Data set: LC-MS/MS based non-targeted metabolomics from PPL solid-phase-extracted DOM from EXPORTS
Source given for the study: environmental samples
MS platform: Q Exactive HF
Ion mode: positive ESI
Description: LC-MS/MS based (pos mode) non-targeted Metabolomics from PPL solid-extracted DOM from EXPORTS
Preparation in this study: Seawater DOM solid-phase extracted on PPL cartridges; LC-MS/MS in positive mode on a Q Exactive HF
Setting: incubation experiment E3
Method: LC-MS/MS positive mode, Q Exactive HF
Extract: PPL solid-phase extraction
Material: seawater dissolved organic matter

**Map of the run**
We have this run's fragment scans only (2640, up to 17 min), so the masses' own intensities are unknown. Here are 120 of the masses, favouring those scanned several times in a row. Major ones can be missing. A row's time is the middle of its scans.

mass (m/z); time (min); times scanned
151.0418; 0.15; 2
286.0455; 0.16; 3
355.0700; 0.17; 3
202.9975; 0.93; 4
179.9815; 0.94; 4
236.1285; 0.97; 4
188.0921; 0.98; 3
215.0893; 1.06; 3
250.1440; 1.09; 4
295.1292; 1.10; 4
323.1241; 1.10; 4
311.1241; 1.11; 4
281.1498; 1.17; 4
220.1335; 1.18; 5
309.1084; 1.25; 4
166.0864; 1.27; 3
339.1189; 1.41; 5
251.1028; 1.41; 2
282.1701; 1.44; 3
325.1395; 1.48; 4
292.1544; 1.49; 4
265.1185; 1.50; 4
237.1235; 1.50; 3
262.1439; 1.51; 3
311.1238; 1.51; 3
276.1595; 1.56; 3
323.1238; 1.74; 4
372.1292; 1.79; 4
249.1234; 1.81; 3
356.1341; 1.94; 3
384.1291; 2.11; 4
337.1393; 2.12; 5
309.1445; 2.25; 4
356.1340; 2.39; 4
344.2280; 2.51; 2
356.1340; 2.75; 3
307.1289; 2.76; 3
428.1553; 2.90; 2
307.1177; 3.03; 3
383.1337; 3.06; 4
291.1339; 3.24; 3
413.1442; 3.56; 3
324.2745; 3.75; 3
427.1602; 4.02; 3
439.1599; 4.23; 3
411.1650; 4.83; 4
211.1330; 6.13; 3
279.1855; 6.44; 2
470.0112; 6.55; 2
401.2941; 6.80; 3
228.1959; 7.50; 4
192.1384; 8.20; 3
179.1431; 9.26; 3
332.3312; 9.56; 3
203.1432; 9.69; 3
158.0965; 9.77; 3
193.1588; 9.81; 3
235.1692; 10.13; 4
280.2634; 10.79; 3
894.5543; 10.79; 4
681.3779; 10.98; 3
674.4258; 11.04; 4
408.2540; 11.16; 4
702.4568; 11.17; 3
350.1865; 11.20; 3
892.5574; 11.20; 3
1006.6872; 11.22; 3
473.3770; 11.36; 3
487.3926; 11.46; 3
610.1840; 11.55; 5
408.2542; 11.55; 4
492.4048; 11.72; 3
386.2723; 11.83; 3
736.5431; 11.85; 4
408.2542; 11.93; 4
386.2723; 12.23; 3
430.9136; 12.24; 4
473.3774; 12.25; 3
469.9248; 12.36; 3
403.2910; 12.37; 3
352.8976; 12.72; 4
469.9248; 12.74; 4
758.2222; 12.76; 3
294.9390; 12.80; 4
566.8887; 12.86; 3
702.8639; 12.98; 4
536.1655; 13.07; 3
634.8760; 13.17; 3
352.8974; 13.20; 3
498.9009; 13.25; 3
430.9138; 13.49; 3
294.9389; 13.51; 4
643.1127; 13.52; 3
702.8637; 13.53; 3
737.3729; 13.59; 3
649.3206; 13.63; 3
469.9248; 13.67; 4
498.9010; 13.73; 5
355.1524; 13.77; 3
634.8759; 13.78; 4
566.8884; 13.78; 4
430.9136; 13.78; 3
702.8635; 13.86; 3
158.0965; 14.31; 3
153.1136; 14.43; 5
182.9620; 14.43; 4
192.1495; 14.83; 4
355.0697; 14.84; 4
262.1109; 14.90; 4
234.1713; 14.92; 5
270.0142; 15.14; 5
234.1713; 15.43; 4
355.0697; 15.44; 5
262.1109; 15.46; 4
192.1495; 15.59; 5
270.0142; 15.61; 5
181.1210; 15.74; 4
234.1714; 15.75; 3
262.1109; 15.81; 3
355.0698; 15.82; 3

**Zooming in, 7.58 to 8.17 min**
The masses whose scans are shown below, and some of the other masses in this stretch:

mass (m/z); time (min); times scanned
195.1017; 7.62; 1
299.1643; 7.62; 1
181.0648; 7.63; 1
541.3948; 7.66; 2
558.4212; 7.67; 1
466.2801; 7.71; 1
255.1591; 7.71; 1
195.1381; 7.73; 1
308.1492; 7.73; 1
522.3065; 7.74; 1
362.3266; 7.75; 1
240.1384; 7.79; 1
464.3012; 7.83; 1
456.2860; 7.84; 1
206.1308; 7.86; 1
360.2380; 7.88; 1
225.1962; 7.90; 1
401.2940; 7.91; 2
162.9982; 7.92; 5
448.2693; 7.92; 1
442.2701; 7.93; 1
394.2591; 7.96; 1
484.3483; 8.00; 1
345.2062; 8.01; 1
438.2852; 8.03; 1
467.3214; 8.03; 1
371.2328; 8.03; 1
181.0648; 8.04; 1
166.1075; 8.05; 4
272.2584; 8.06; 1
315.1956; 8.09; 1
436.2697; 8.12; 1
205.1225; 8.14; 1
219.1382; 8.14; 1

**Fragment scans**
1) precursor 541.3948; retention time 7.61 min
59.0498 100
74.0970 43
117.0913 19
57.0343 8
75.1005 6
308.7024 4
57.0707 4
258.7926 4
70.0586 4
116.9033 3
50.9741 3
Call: Likely PPG (9), CC(O)COC(C)COC(C)COC(C)COC(C)COC(C)COC(C)COC(C)COC(C)CO (C27H56O10, [M+H]+). Confidence 0.72. Class: Organooxygen compounds.
Fragment ions: 117.0913 C6H13O2+; 59.0498 C3H7O+; 57.0343 C3H5O+
Ranked candidates for C27H56O10 [M+H]+: 0.72 PPG (9), CC(O)COC(C)COC(C)COC(C)COC(C)COC(C)COC(C)COC(C)COC(C)CO; 0.28 something else

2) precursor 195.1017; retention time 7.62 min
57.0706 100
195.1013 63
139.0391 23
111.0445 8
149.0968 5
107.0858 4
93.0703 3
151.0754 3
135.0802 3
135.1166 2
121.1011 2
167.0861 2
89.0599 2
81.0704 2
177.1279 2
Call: Likely formula C11H14O3 ([M+H]+, ion C11H15O3+). Confidence 0.95.
Fragment ions: 195.1013 precursor; 149.0968 C10H13O+ (loss of CH2O2); 139.0391 C7H7O3+ (loss of C4H8); 111.0445 C6H7O2+ (loss of C5H8O); 57.0706 C4H9+

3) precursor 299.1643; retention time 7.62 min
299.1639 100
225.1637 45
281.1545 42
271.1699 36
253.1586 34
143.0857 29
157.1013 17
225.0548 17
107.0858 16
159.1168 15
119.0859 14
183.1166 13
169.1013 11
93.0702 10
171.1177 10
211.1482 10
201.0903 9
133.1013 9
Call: The ion is C19H23O3+. Confidence 1.00.
Fragment ions: 299.1639 precursor; 281.1545 C19H21O2+ (loss of H2O); 271.1699 C18H23O2+ (loss of CO); 253.1586 C18H21O+ (loss of CH2O2); 225.1637 C17H21+ (loss of C2H2O3); 211.1482 C16H19+ (loss of C3H4O3); 183.1166 C14H15+; 171.1177 C13H15+; 169.1013 C13H13+; 159.1168 C12H15+; 157.1013 C12H13+; 143.0857 C11H11+; 133.1013 C10H13+; 119.0859 C9H11+; 107.0858 C8H11+; 93.0702 C7H9+

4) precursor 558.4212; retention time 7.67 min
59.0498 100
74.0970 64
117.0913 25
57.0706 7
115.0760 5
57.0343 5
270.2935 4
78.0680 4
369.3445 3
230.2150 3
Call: Comes out with scan 1, and together they fit one molecule, C27H56O10, as [M+H]+ there and [M+NH4]+ here. The ion is then C27H60NO10+.
Fragment ions: 117.0913 C6H13O2+; 115.0760 C6H11O2+; 59.0498 C3H7O+; 57.0706 C4H9+; 57.0343 C3H5O+

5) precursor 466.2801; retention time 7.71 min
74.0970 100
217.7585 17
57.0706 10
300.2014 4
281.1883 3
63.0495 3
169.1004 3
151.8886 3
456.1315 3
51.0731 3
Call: Tentative formulas, best first: C25H40NO7+, score 0.18. Small ions: 74.0970 C4H12N+.

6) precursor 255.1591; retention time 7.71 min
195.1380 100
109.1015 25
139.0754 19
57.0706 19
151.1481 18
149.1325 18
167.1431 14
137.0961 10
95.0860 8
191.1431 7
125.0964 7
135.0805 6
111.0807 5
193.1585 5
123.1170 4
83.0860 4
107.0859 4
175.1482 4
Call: The ion is C14H23O4+. Confidence 0.99.
Fragment ions: 195.1380 C12H19O2+ (loss of C2H4O2); 193.1585 C13H21O+ (loss of CH2O3); 191.1431 C13H19O+ (loss of CH2O2 + H2O); 167.1431 C11H19O+ (loss of C3H4O3); 151.1481 C11H19+; 149.1325 C11H17+; 139.0754 C8H11O2+; 137.0961 C9H13O+; 135.0805 C9H11O+; 125.0964 C8H13O+; 123.1170 C9H15+; 111.0807 C7H11O+; 109.1015 C8H13+; 95.0860 C7H11+; 83.0860 C6H11+; 57.0706 C4H9+

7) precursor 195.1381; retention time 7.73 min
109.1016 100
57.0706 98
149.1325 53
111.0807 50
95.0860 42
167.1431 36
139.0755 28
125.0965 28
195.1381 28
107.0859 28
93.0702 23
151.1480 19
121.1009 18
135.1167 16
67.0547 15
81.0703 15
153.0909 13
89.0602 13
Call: The ion is C12H19O2+. Confidence 1.00.
Fragment ions: 195.1381 precursor; 167.1431 C11H19O+ (loss of CO); 153.0909 C9H13O2+ (loss of C3H6); 151.1480 C11H19+ (loss of CO2); 149.1325 C11H17+ (loss of CH2O2); 139.0755 C8H11O2+ (loss of C4H8); 135.1167 C10H15+ (loss of C2H4O2); 125.0965 C8H13O+ (loss of C4H6O); 121.1009 C9H13+ (loss of C3H6O2); 111.0807 C7H11O+ (loss of C5H8O); 109.1016 C8H13+ (loss of C4H6O2); 107.0859 C8H11+ (loss of C4H8O2); 95.0860 C7H11+; 93.0702 C7H9+; 81.0703 C6H9+; 67.0547 C5H7+; 57.0706 C4H9+

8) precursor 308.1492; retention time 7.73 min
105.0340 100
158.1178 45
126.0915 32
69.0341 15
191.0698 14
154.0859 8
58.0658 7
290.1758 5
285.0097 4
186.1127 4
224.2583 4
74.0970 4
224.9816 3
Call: The ion is C16H22NO5+. Confidence 0.99.
Fragment ions: 191.0698 C11H11O3+; 158.1178 C8H16NO2+; 154.0859 C8H12NO2+; 126.0915 C7H12NO+; 105.0340 C7H5O+; 69.0341 C4H5O+; 58.0658 C3H8N+

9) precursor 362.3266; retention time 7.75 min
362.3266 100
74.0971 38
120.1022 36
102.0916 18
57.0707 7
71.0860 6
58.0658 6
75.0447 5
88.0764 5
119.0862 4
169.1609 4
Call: [M]+ of C20H44NO4; a weak lead is CCCCCCCCCCCCOCC(O)C[N+](C)(CCO)CCO or something close to it. Confidence 0.52.
Fragment ions: 362.3266 precursor; 120.1022 C5H14NO2+; 119.0862 C9H11+; 102.0916 C5H12NO+; 88.0764 C4H10NO+; 75.0447 C3H7O2+; 74.0971 C4H12N+; 71.0860 C5H11+; 58.0658 C3H8N+; 57.0707 C4H9+

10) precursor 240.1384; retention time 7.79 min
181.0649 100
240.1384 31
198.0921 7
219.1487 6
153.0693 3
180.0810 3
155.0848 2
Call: The ion is C16H18NO+. Confidence 0.99.
Fragment ions: 240.1384 precursor; 198.0921 C13H12NO+ (loss of C3H6); 181.0649 C13H9O+ (loss of C3H9N)

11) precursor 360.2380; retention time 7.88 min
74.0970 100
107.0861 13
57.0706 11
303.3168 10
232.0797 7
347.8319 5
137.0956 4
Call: Ion formula probably C18H34NO6+. Confidence 0.86.
Fragment ions: 137.0956 C9H13O+; 107.0861 C8H11+; 74.0970 C4H12N+; 57.0706 C4H9+

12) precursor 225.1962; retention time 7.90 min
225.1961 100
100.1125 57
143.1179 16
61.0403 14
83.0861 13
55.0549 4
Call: [M+H]+ of C13H24N2O: Dicyclohexylurea, O=C(NC1CCCCC1)NC1CCCCC1. Confidence 0.99. Class: Organic carbonic acids and derivatives.
Fragment ions: 225.1961 precursor; 143.1179 C7H15N2O+ (loss of C6H10); 100.1125 C6H14N+; 83.0861 C6H11+; 55.0549 C4H7+
Ranked candidates for C13H24N2O [M+H]+: 0.99 Dicyclohexylurea, O=C(NC1CCCCC1)NC1CCCCC1; 0.01 something else

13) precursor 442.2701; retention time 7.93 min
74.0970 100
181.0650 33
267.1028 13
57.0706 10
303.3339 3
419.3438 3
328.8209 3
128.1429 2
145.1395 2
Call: Tentative formulas, best first: C25H36N3O4+, score 0.73. The first would be C25H35N3O4 as [M+H]+. If C25H36N3O4+: fragment formulas: 267.1028 C17H15O3+, 181.0650 C13H9O+, 74.0970 C4H12N+, 57.0706 C4H9+.

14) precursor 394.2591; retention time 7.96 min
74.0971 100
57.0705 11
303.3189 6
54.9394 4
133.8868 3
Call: The ion is C22H36NO5+. Confidence 0.99.
Fragment ions: 74.0971 C4H12N+; 57.0705 C4H9+

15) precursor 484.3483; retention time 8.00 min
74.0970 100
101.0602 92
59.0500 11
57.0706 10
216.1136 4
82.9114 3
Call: The ion is C23H50NO9+. A better scan would help confirm this. Confidence 0.96.
Fragment ions: 101.0602 C5H9O2+; 59.0500 C3H7O+; 57.0706 C4H9+

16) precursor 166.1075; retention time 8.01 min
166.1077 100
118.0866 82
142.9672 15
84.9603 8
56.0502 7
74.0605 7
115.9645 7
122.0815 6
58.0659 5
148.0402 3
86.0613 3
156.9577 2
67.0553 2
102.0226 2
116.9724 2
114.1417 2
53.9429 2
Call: The ion is C6H16NO4+. Confidence 0.93.
Fragment ions: 166.1077 precursor; 122.0815 C4H12NO3+ (loss of C2H4O); 118.0866 C5H12NO2+ (loss of CH4O2); 74.0605 C3H8NO+ (loss of C3H8O3); 58.0659 C3H8N+; 56.0502 C3H6N+
Ranked candidates for C6H15NO4 [M+H]+: 0.48 2-hydroxy-N,N-bis(2-hydroxyethyl)ethanamine oxide, [O-][N+](CCO)(CCO)CCO; 0.52 something else

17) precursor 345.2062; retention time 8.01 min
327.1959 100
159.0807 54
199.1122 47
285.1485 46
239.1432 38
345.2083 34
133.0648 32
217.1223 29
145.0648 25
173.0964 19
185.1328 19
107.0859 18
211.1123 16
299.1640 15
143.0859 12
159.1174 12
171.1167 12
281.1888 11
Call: The ion is C21H29O4+. Confidence 1.00.
Fragment ions: 345.2083 precursor; 327.1959 C21H27O3+ (loss of H2O); 299.1640 C19H23O3+ (loss of C2H6O); 285.1485 C18H21O3+ (loss of C3H8O); 239.1432 C17H19O+; 217.1223 C14H17O2+; 211.1123 C15H15O+; 199.1122 C14H15O+; 185.1328 C14H17+; 173.0964 C12H13O+; 171.1167 C13H15+; 159.1174 C12H15+; 159.0807 C11H11O+; 145.0648 C10H9O+; 143.0859 C11H11+; 133.0648 C9H9O+; 107.0859 C8H11+

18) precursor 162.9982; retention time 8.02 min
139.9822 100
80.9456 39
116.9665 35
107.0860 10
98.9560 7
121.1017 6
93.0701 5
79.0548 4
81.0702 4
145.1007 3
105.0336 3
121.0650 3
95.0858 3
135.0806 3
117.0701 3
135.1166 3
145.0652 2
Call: Likely inorganic or metal-containing ion. A better scan would help confirm this. Confidence 0.78.

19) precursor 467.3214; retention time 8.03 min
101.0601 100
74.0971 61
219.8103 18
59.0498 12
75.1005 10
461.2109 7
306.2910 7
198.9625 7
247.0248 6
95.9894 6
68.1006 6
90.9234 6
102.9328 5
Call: Ion formula probably C23H47O9+. Another ion of the same compound would help confirm this. Confidence 0.79.
Fragment ions: 101.0601 C5H9O2+; 59.0498 C3H7O+

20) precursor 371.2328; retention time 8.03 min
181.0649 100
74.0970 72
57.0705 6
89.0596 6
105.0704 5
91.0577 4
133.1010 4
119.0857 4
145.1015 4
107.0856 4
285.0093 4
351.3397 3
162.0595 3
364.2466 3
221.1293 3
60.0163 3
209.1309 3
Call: Ion formula probably C22H31N2O3+. Confidence 0.76.
Fragment ions: 181.0649 C13H9O+; 133.1010 C10H13+; 119.0857 C9H11+; 105.0704 C8H9+; 74.0970 C4H12N+; 57.0705 C4H9+

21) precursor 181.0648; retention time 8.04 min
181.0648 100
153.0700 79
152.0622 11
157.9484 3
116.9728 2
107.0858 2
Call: The ion is C13H9O+. Confidence 1.00.
Fragment ions: 181.0648 precursor; 153.0700 C12H9+ (loss of CO); 152.0622 C12H8+•

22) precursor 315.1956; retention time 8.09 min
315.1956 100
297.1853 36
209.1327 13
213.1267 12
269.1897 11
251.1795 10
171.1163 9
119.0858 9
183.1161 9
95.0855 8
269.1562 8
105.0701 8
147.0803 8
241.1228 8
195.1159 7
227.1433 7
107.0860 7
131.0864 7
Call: The ion is C20H27O3+. Confidence 1.00.
Fragment ions: 315.1956 precursor; 297.1853 C20H25O2+ (loss of H2O); 269.1897 C19H25O+ (loss of CH2O2); 251.1795 C19H23+ (loss of CH2O2 + H2O); 241.1228 C16H17O2+ (loss of C4H10O); 227.1433 C16H19O+ (loss of C4H8O2); 209.1327 C16H17+; 171.1163 C13H15+; 147.0803 C10H11O+; 131.0864 C10H11+; 119.0858 C9H11+; 107.0860 C8H11+; 105.0701 C8H9+; 95.0855 C7H11+

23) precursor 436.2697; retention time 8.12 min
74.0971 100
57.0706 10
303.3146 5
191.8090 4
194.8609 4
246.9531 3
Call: Ion formula probably C24H38NO6+. A better scan would help confirm this. Confidence 0.72.
Fragment ions: 74.0971 C4H12N+; 57.0706 C4H9+

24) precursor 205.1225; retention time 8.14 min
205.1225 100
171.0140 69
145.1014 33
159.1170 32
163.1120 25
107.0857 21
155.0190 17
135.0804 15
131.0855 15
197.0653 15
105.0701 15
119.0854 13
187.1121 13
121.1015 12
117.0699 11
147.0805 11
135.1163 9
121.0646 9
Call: The ion is C13H17O2+. Confidence 1.00.
Fragment ions: 205.1225 precursor; 187.1121 C13H15O+ (loss of H2O); 163.1120 C11H15O+ (loss of C2H2O); 159.1170 C12H15+ (loss of CH2O2); 147.0805 C10H11O+ (loss of C3H6O); 145.1014 C11H13+ (loss of C2H4O2); 135.1163 C10H15+ (loss of C3H2O2); 135.0804 C9H11O+ (loss of C4H6O); 131.0855 C10H11+ (loss of C3H6O2); 121.1015 C9H13+ (loss of C4H4O2); 121.0646 C8H9O+ (loss of C5H8O); 119.0854 C9H11+ (loss of C4H6O2); 117.0699 C9H9+ (loss of C4H8O2); 107.0857 C8H11+ (loss of C5H6O2); 105.0701 C8H9+

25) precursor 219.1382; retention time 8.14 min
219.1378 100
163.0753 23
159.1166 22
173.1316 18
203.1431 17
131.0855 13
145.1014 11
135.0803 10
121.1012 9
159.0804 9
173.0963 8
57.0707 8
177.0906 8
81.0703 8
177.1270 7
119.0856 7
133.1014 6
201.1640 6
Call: The ion is C14H19O2+. Confidence 1.00.
Fragment ions: 219.1378 precursor; 177.1270 C12H17O+ (loss of C2H2O); 177.0906 C11H13O2+ (loss of C3H6); 173.0963 C12H13O+ (loss of C2H6O); 163.0753 C10H11O2+ (loss of C4H8); 159.1166 C12H15+ (loss of C2H4O2); 159.0804 C11H11O+ (loss of C3H8O); 145.1014 C11H13+ (loss of C3H6O2); 135.0803 C9H11O+ (loss of C5H8O); 133.1014 C10H13+ (loss of C4H6O2); 131.0855 C10H11+ (loss of C4H8O2); 121.1012 C9H13+ (loss of C5H6O2); 119.0856 C9H11+; 81.0703 C6H9+; 57.0707 C4H9+

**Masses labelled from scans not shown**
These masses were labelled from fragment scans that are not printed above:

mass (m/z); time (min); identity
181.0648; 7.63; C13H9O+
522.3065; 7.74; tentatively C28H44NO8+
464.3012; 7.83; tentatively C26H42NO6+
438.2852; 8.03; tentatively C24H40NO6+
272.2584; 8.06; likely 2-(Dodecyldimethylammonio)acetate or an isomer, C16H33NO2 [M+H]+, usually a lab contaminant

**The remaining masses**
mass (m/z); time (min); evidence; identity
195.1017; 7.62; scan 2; probably C11H14O3 [M+H]+
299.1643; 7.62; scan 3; C19H23O3+
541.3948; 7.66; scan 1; likely PPG (9), C27H56O10 [M+H]+, usually a lab contaminant
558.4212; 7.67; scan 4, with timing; probably [M+NH4]+ of the molecule that gives 541.3948 (likely PPG (9)), usually a lab contaminant
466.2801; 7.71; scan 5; unassigned
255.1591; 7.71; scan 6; C14H23O4+
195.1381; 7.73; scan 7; C12H19O2+
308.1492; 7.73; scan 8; C16H22NO5+
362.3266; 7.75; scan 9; tentatively CCCCCCCCCCCCOCC(O)C[N+](C)(CCO)CCO or an isomer, C20H44NO4 [M]+, usually a lab contaminant
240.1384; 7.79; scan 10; C16H18NO+
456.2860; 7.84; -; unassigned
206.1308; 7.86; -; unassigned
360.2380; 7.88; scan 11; tentatively C18H34NO6+
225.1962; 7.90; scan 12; Dicyclohexylurea, C13H24N2O [M+H]+, usually a lab contaminant
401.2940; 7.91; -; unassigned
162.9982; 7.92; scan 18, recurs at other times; probably an inorganic or metal-containing ion (perhaps background, or a peak's tail)
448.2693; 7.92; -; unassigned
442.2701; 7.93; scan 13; unassigned
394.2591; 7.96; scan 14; C22H36NO5+
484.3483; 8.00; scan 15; probably C23H50NO9+
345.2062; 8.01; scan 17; C21H29O4+
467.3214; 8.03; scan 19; tentatively C23H47O9+
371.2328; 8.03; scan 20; tentatively C22H31N2O3+
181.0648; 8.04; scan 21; C13H9O+
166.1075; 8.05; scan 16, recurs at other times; C6H16NO4+ (perhaps background, or a peak's tail)
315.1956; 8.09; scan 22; C20H27O3+
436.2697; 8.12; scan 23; tentatively C24H38NO6+
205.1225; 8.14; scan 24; C13H17O2+
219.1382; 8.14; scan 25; C14H19O2+

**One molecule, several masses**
- At 7.66 min, 2 masses probably come from one molecule, likely PPG (9) (C27H56O10), usually a lab contaminant: 541.3948 [M+H]+ and 558.4212 [M+NH4]+.